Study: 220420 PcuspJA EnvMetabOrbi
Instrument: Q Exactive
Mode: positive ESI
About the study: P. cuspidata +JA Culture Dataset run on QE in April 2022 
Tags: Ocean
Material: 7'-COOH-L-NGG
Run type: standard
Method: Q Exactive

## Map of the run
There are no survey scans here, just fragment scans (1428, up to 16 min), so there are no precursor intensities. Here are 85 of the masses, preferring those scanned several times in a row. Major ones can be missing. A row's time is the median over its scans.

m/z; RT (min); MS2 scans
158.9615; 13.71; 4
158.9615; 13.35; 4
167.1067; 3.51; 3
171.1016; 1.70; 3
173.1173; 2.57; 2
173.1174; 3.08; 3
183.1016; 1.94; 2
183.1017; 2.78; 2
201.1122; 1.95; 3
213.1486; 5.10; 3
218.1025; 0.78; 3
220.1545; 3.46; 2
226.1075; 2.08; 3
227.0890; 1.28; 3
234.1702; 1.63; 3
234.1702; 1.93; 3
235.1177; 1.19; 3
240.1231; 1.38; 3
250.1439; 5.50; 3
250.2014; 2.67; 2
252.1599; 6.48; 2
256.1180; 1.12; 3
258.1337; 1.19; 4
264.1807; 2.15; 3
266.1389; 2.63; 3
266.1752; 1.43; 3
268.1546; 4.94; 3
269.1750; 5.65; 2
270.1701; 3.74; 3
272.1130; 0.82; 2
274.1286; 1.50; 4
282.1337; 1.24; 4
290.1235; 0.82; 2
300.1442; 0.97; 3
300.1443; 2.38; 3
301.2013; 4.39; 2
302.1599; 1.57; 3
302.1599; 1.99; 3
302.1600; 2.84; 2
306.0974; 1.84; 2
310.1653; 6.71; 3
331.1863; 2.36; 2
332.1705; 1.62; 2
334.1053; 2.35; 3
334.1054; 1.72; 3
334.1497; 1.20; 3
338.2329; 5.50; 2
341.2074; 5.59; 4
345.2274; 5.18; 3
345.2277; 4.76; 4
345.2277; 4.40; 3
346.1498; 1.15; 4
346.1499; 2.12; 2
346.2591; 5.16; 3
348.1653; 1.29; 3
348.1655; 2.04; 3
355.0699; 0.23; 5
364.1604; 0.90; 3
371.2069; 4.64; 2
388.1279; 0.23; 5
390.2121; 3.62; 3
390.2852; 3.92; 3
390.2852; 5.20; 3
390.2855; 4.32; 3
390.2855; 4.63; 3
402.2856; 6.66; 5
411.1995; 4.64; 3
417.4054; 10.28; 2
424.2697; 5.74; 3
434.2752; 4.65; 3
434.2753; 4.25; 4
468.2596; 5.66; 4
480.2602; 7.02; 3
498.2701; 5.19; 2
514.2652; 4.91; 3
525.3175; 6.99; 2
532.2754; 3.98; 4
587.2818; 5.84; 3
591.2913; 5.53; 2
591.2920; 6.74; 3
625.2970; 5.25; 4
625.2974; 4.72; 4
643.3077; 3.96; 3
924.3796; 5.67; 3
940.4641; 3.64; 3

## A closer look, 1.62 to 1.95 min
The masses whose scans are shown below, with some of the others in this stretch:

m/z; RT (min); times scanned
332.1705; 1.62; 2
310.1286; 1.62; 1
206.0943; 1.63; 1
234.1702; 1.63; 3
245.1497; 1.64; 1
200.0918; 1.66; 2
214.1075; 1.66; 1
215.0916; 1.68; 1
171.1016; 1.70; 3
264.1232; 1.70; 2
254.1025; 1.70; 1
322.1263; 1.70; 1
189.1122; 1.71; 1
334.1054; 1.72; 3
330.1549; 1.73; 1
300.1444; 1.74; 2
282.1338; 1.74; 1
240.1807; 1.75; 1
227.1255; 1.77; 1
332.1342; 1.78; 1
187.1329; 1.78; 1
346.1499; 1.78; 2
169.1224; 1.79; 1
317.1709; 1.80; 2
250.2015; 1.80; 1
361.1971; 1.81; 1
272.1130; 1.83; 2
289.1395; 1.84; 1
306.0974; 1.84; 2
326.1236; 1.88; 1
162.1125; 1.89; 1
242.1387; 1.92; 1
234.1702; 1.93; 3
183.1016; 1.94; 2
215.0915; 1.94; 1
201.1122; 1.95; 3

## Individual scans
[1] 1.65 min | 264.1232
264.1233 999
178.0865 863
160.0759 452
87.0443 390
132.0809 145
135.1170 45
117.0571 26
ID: Ion formula C14H18NO4+; adduct and structure open. (p = 0.99).
Assigned peaks:
- 264.1233 C14H18NO4+ precursor
- 178.0865 C10H12NO2+ (C4H6O2 lost)
- 160.0759 C10H10NO+
- 135.1170 C10H15+
- 132.0809 C9H10N+
- 87.0443 C4H7O2+

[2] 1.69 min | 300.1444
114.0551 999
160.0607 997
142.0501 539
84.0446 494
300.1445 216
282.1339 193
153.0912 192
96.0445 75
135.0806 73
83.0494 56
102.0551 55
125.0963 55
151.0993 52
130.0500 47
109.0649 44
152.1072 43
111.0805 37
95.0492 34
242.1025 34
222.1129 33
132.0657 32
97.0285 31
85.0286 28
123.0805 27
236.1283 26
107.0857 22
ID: C14H22NO6+; most likely C14H21NO6 as [M+H]+. No structure assigned. (p = 0.95).
Assigned peaks:
- 300.1445 C14H22NO6+ precursor
- 282.1339 C14H20NO5+ (H2O lost)
- 160.0607 C6H10NO4+
- 153.0912 C9H13O2+
- 152.1072 C9H14NO+
- 142.0501 C6H8NO3+
- 135.0806 C9H11O+
- 130.0500 C5H8NO3+
- 125.0963 C8H13O+
- 114.0551 C5H8NO2+
- 109.0649 C7H9O+
- 102.0551 C4H8NO2+
- 96.0445 C5H6NO+
- 84.0446 C4H6NO+
- 83.0494 C5H7O+

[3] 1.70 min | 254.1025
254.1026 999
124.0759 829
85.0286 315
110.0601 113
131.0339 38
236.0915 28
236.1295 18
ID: Ion formula C12H16NO5+; adduct and structure open. (p = 0.99).
Assigned peaks:
- 254.1026 C12H16NO5+ precursor
- 131.0339 C5H7O4+
- 124.0759 C7H10NO+
- 110.0601 C6H8NO+
- 85.0286 C4H5O2+

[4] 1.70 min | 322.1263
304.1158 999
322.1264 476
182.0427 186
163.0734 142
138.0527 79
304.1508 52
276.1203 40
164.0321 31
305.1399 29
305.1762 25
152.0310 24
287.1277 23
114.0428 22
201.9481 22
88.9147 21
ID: Appears at about the same time as scan 2, and the two masses fit one molecule, C14H21NO6, as [M+H]+ there and [M+Na]+ here. So this ion is probably C14H21NNaO6+.
Assigned peaks:
- 322.1264 C14H21NNaO6+ precursor
- 304.1158 C14H19NNaO5+ (H2O lost)
- 276.1203 C13H19NNaO4+ (CH2O2 lost)
- 182.0427 C6H9NNaO4+
- 163.0734 C8H12NaO2+
- 138.0527 C5H9NNaO2+

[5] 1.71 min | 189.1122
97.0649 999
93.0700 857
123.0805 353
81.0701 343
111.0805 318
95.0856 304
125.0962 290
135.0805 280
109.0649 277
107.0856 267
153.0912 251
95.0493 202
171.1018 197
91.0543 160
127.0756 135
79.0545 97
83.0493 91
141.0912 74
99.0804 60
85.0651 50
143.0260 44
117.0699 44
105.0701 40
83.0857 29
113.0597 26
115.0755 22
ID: Ion formula C9H17O4+; adduct and structure open. (p = 0.99).
Assigned peaks:
- 171.1018 C9H15O3+ (H2O lost)
- 153.0912 C9H13O2+ (2 H2O lost)
- 141.0912 C8H13O2+ (CH4O2 lost)
- 135.0805 C9H11O+ (3 H2O lost)
- 127.0756 C7H11O2+ (C2H6O2 lost)
- 125.0962 C8H13O+ (CH2O2 + H2O lost)
- 123.0805 C8H11O+
- 117.0699 C9H9+
- 111.0805 C7H11O+ (C2H6O3 lost)
- 109.0649 C7H9O+
- 107.0856 C8H11+
- 105.0701 C8H9+
- 99.0804 C6H11O+ (C3H6O3 lost)
- 97.0649 C6H9O+ (C3H8O3 lost)
- 95.0856 C7H11+ (C2H6O4 lost)
- 95.0493 C6H7O+
- 93.0700 C7H9+
- 91.0543 C7H7+
- 85.0651 C5H9O+
- 83.0493 C5H7O+
- 81.0701 C6H9+
- 79.0545 C6H7+

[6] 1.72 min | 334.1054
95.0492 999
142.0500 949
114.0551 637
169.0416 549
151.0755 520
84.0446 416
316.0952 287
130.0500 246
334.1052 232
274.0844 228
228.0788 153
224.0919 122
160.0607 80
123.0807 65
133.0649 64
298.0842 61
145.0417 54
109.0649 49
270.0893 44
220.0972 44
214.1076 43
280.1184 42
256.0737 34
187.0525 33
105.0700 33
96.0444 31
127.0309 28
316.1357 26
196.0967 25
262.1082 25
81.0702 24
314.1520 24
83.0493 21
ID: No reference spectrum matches. Candidate ion formulas, none certain: C13H21NO7P+ 0.60; C18H17NNaO4+ 0.24. Top candidate: [M+H]+ of C13H20NO7P. Under C13H21NO7P+: fragments: 316.0952 C13H19NO6P+, 298.0842 C13H17NO5P+, 274.0844 C11H17NO5P+, 270.0893 C12H17NO4P+, 228.0788 C10H15NO3P+, 224.0919 C11H14NO4+, 220.0972 C12H14NO3+, 214.1076 C10H16NO4+, 160.0607 C6H10NO4+, 151.0755 C9H11O2+, 142.0500 C6H8NO3+, 133.0649 C9H9O+, 130.0500 C5H8NO3+, 123.0807 C8H11O+, 114.0551 C5H8NO2+, 109.0649 C7H9O+, 95.0492 C6H7O+, 84.0446 C4H6NO+. Neutral losses: H2O to 316.0952, C2H4O2 to 274.0844.

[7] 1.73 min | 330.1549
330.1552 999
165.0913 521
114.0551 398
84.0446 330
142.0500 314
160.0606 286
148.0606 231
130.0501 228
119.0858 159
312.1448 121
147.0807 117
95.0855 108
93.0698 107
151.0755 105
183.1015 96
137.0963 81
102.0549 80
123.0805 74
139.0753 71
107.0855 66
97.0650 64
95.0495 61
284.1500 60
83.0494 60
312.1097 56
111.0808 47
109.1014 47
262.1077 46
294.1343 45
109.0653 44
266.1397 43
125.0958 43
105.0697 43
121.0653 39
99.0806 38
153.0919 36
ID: C15H24NO7+; most likely C15H23NO7 as [M+H]+. No structure assigned. (p = 0.92). Class: Carboxylic acids and derivatives.
Assigned peaks:
- 330.1552 C15H24NO7+ precursor
- 312.1448 C15H22NO6+ (H2O lost)
- 294.1343 C15H20NO5+ (2 H2O lost)
- 284.1500 C14H22NO5+ (CH2O2 lost)
- 266.1397 C14H20NO4+ (CH2O2 + H2O lost)
- 262.1077 C14H16NO4+
- 183.1015 C10H15O3+
- 165.0913 C10H13O2+
- 160.0606 C6H10NO4+
- 153.0919 C9H13O2+
- 151.0755 C9H11O2+
- 148.0606 C5H10NO4+
- 147.0807 C10H11O+
- 142.0500 C6H8NO3+
- 139.0753 C8H11O2+
- 130.0501 C5H8NO3+
- 125.0958 C8H13O+
- 123.0805 C8H11O+
- 121.0653 C8H9O+
- 119.0858 C9H11+
- 114.0551 C5H8NO2+
- 111.0808 C7H11O+
- 109.1014 C8H13+
- 109.0653 C7H9O+
- 107.0855 C8H11+
- 105.0697 C8H9+
- 102.0549 C4H8NO2+
- 99.0806 C6H11O+
- 97.0650 C6H9O+
- 95.0855 C7H11+
- 95.0495 C6H7O+
- 93.0698 C7H9+
- 84.0446 C4H6NO+
- 83.0494 C5H7O+

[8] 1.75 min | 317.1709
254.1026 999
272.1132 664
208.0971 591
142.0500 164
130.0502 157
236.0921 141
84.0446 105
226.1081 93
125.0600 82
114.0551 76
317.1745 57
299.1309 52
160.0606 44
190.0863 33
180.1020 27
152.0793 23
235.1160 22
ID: Appears at about the same time as scan 2, and together they fit one molecule, C14H21NO6, as [M+H]+ there and [M+NH4]+ here. The ion is then C14H25N2O6+.
Assigned peaks:
- 317.1745 C14H25N2O6+ precursor
- 272.1132 C12H18NO6+ (C2H7N lost)
- 254.1026 C12H16NO5+
- 236.0921 C12H14NO4+
- 226.1081 C11H16NO4+ (C3H9NO2 lost)
- 208.0971 C11H14NO3+
- 160.0606 C6H10NO4+
- 142.0500 C6H8NO3+
- 130.0502 C5H8NO3+
- 125.0600 C7H9O2+
- 114.0551 C5H8NO2+
- 84.0446 C4H6NO+

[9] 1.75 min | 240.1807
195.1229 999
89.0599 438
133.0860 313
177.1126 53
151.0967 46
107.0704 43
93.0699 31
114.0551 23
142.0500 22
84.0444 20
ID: Likely 3,6,9,12-Tetraoxatetradecan-1-ol, CCOCCOCCOCCOCCO (C10H22O5, [M+NH4]+). (p = 0.72).
Assigned peaks:
- 195.1229 C8H19O5+ (C2H7N lost)
- 177.1126 C8H17O4+
- 151.0967 C6H15O4+ from *OCCOCCOCCO
- 107.0704 C4H11O3+ from *OCCOCCO
- 89.0599 C4H9O2+
Chance of each structure for C10H22O5 [M+NH4]+:
- 0.72 3,6,9,12-Tetraoxatetradecan-1-ol, CCOCCOCCOCCOCCO
- 0.28 none of these

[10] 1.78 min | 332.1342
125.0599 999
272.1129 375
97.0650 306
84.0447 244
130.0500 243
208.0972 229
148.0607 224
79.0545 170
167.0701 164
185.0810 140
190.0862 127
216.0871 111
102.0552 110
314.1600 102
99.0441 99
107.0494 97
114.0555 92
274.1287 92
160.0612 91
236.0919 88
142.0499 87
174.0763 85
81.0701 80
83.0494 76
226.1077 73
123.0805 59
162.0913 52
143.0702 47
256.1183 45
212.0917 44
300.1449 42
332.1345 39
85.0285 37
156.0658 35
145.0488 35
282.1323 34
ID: Ion formula C14H22NO8+; adduct and structure open. (p = 0.99). Class: Carboxylic acids and derivatives.
Assigned peaks:
- 332.1345 C14H22NO8+ precursor
- 274.1287 C12H20NO6+ (C2H2O2 lost)
- 272.1129 C12H18NO6+ (C2H4O2 lost)
- 256.1183 C12H18NO5+ (C2H4O3 lost)
- 236.0919 C12H14NO4+
- 226.1077 C11H16NO4+
- 216.0871 C9H14NO5+
- 212.0917 C10H14NO4+
- 208.0972 C11H14NO3+
- 190.0862 C11H12NO2+
- 185.0810 C9H13O4+
- 174.0763 C7H12NO4+
- 167.0701 C9H11O3+
- 162.0913 C10H12NO+
- 160.0612 C6H10NO4+
- 148.0607 C5H10NO4+
- 143.0702 C7H11O3+
- 142.0499 C6H8NO3+
- 130.0500 C5H8NO3+
- 125.0599 C7H9O2+
- 123.0805 C8H11O+
- 114.0555 C5H8NO2+
- 107.0494 C7H7O+
- 102.0552 C4H8NO2+
- 99.0441 C5H7O2+
- 97.0650 C6H9O+
- 84.0447 C4H6NO+
- 83.0494 C5H7O+
- 81.0701 C6H9+
- 79.0545 C6H7+

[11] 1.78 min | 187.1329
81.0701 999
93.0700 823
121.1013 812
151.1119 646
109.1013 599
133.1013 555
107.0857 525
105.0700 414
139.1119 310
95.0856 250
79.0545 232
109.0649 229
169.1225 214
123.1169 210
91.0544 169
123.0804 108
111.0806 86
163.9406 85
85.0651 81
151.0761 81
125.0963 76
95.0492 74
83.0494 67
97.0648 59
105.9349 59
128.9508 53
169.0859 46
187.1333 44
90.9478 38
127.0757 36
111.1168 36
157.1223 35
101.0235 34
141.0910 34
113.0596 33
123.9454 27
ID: Ion formula C10H19O3+; adduct and structure open. (p = 1.00).
Assigned peaks:
- 187.1333 C10H19O3+ precursor
- 169.1225 C10H17O2+ (H2O lost)
- 151.1119 C10H15O+ (2 H2O lost)
- 139.1119 C9H15O+ (CH4O2 lost)
- 133.1013 C10H13+ (3 H2O lost)
- 125.0963 C8H13O+ (C2H6O2 lost)
- 123.1169 C9H15+ (CH2O2 + H2O lost)
- 123.0804 C8H11O+
- 111.0806 C7H11O+ (C3H8O2 lost)
- 109.1013 C8H13+ (C2H6O3 lost)
- 109.0649 C7H9O+
- 107.0857 C8H11+
- 105.0700 C8H9+
- 97.0648 C6H9O+ (C4H10O2 lost)
- 95.0856 C7H11+ (C3H8O3 lost)
- 95.0492 C6H7O+
- 93.0700 C7H9+
- 91.0544 C7H7+
- 85.0651 C5H9O+
- 83.0494 C5H7O+
- 81.0701 C6H9+
- 79.0545 C6H7+

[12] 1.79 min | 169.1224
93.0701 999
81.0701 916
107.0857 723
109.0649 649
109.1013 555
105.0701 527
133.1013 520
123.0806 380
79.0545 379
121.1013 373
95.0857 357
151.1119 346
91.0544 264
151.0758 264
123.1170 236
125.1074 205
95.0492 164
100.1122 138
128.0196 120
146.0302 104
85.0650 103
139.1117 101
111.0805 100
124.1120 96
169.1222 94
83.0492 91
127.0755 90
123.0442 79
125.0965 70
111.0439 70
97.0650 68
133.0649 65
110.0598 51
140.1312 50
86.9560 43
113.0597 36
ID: Ion formula C10H17O2+; adduct and structure open. (p = 1.00).
Assigned peaks:
- 169.1222 C10H17O2+ precursor
- 151.1119 C10H15O+ (H2O lost)
- 139.1117 C9H15O+ (CH2O lost)
- 133.1013 C10H13+ (2 H2O lost)
- 127.0755 C7H11O2+ (C3H6 lost)
- 125.0965 C8H13O+ (C2H4O lost)
- 123.1170 C9H15+ (CH2O2 lost)
- 123.0806 C8H11O+ (C2H6O lost)
- 111.0805 C7H11O+ (C3H6O lost)
- 111.0439 C6H7O2+ (C4H10 lost)
- 109.1013 C8H13+ (C2H4O2 lost)
- 109.0649 C7H9O+ (C3H8O lost)
- 107.0857 C8H11+ (C2H6O2 lost)
- 105.0701 C8H9+
- 97.0650 C6H9O+ (C4H8O lost)
- 95.0857 C7H11+ (C3H6O2 lost)
- 95.0492 C6H7O+ (C4H10O lost)
- 93.0701 C7H9+ (C3H8O2 lost)
- 91.0544 C7H7+
- 85.0650 C5H9O+ (C5H8O lost)
- 83.0492 C5H7O+ (C5H10O lost)
- 81.0701 C6H9+ (C4H8O2 lost)
- 79.0545 C6H7+ (C4H10O2 lost)

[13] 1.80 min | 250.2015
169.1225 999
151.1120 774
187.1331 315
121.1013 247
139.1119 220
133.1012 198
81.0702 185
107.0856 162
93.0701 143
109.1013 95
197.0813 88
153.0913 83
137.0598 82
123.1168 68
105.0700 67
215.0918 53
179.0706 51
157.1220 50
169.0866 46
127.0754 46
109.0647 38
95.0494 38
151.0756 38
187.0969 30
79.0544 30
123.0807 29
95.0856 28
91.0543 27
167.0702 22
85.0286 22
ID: C12H28NO4+; most likely C12H24O4 as [M+NH4]+. No structure assigned. (p = 0.87).
Assigned peaks:
- 187.1331 C10H19O3+
- 169.1225 C10H17O2+
- 157.1220 C9H17O2+
- 151.1120 C10H15O+
- 139.1119 C9H15O+
- 133.1012 C10H13+
- 127.0754 C7H11O2+
- 123.1168 C9H15+
- 109.1013 C8H13+
- 107.0856 C8H11+
- 105.0700 C8H9+
- 93.0701 C7H9+
- 81.0702 C6H9+

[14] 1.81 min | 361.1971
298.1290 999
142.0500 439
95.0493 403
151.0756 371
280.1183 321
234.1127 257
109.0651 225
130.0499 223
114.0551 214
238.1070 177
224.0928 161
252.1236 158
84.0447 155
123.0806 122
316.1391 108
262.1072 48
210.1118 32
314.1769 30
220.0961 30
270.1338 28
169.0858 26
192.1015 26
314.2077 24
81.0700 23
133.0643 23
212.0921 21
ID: C16H29N2O7+; most likely C16H25NO7 as [M+NH4]+. No structure assigned. (p = 0.84).
Assigned peaks:
- 316.1391 C14H22NO7+ (C2H7N lost)
- 298.1290 C14H20NO6+
- 280.1183 C14H18NO5+
- 262.1072 C14H16NO4+
- 252.1236 C13H18NO4+
- 234.1127 C13H16NO3+
- 151.0756 C9H11O2+
- 142.0500 C6H8NO3+
- 130.0499 C5H8NO3+
- 123.0806 C8H11O+
- 114.0551 C5H8NO2+
- 109.0651 C7H9O+
- 95.0493 C6H7O+
- 84.0447 C4H6NO+

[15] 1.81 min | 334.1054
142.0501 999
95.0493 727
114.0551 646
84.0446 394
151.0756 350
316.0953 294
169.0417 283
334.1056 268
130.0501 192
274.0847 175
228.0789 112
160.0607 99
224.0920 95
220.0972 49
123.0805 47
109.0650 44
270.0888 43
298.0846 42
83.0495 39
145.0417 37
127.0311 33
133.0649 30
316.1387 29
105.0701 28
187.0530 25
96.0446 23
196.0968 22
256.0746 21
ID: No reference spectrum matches. Candidate ion formulas, none certain: C13H21NO7P+ 0.60; C18H17NNaO4+ 0.29. Top candidate: [M+H]+ of C13H20NO7P. Under C13H21NO7P+: assigned ions: 316.0953 C13H19NO6P+, 298.0846 C13H17NO5P+, 274.0847 C11H17NO5P+, 270.0888 C12H17NO4P+, 228.0789 C10H15NO3P+, 224.0920 C11H14NO4+, 220.0972 C12H14NO3+, 160.0607 C6H10NO4+, 151.0756 C9H11O2+, 142.0501 C6H8NO3+, 130.0501 C5H8NO3+, 123.0805 C8H11O+, 114.0551 C5H8NO2+, 109.0650 C7H9O+, 95.0493 C6H7O+, 84.0446 C4H6NO+. Neutral losses: H2O to 316.0953, C2H4O2 to 274.0847.

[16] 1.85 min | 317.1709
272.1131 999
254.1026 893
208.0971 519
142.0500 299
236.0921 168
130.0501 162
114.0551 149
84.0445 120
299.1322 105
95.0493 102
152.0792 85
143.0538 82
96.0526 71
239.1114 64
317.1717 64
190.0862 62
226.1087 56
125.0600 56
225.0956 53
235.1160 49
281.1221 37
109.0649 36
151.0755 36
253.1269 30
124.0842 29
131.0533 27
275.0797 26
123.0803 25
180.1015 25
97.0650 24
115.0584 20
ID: Comes out with scan 2, and together they fit one molecule, C14H21NO6, as [M+H]+ there and [M+NH4]+ here. The ion is then C14H25N2O6+.
Assigned peaks:
- 317.1717 C14H25N2O6+ precursor
- 272.1131 C12H18NO6+ (C2H7N lost)
- 254.1026 C12H16NO5+
- 236.0921 C12H14NO4+
- 226.1087 C11H16NO4+ (C3H9NO2 lost)
- 208.0971 C11H14NO3+
- 190.0862 C11H12NO2+
- 142.0500 C6H8NO3+
- 130.0501 C5H8NO3+
- 125.0600 C7H9O2+
- 114.0551 C5H8NO2+
- 95.0493 C6H7O+
- 84.0445 C4H6NO+

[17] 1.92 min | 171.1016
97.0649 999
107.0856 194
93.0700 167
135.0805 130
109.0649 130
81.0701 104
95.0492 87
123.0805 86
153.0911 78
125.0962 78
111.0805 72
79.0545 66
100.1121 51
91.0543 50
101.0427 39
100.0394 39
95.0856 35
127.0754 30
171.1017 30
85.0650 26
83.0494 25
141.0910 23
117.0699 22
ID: Ion formula C9H15O3+; adduct and structure open. (p = 1.00).
Assigned peaks:
- 171.1017 C9H15O3+ precursor
- 153.0911 C9H13O2+ (H2O lost)
- 135.0805 C9H11O+ (2 H2O lost)
- 125.0962 C8H13O+ (CH2O2 lost)
- 123.0805 C8H11O+ (CH4O2 lost)
- 111.0805 C7H11O+ (C2H4O2 lost)
- 109.0649 C7H9O+ (C2H6O2 lost)
- 107.0856 C8H11+ (CH2O2 + H2O lost)
- 97.0649 C6H9O+ (C3H6O2 lost)
- 95.0492 C6H7O+ (C3H8O2 lost)
- 93.0700 C7H9+ (C2H6O3 lost)
- 91.0543 C7H7+
- 81.0701 C6H9+ (C3H6O3 lost)
- 79.0545 C6H7+ (C3H8O3 lost)

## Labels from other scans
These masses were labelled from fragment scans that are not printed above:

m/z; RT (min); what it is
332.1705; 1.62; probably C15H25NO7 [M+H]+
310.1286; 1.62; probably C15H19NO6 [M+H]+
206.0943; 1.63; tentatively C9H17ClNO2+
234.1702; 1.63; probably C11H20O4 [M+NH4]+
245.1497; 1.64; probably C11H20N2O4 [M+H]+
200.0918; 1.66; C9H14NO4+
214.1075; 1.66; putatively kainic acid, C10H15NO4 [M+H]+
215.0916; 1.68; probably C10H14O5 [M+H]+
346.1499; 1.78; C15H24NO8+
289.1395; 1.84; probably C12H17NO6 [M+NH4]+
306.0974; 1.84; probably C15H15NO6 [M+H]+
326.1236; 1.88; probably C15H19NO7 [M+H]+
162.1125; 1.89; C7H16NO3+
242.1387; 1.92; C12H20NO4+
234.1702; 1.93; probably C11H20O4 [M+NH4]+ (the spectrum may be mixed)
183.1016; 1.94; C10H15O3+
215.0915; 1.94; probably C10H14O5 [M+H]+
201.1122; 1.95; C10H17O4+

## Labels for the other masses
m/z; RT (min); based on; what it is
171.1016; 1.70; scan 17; C9H15O3+
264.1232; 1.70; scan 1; C14H18NO4+
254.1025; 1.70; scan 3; C12H16NO5+
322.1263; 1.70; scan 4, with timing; probably [M+Na]+ of the molecule that gives 300.1444 (C14H21NO6)
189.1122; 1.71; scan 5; C9H17O4+
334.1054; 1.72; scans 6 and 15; unassigned
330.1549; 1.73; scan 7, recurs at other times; probably C15H23NO7 [M+H]+ (perhaps background, or a peak's tail)
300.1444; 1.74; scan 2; probably C14H21NO6 [M+H]+
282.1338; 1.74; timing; probably [M+H-H2O]+ of the molecule that gives 300.1444 (C14H21NO6)
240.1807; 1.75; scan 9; likely 3,6,9,12-Tetraoxatetradecan-1-ol, C10H22O5 [M+NH4]+, usually a lab contaminant
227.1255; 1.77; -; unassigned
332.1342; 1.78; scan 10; C14H22NO8+
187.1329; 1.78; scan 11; C10H19O3+
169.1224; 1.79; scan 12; C10H17O2+
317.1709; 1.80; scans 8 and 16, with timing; probably [M+NH4]+ of the molecule that gives 300.1444 (C14H21NO6)
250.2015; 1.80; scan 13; probably C12H24O4 [M+NH4]+
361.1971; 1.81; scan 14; probably C16H25NO7 [M+NH4]+
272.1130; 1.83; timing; probably [M+H]+ of the molecule that gives 289.1395 (C12H17NO6)

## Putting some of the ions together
- At 1.74 min, 4 masses probably come from one molecule, C14H21NO6: 300.1444 [M+H]+, 322.1263 [M+Na]+, 317.1709 [M+NH4]+ and 282.1338 [M+H-H2O]+.
- At 1.84 min, 2 masses probably come from one molecule, C12H17NO6: 289.1395 [M+NH4]+ and 272.1130 [M+H]+.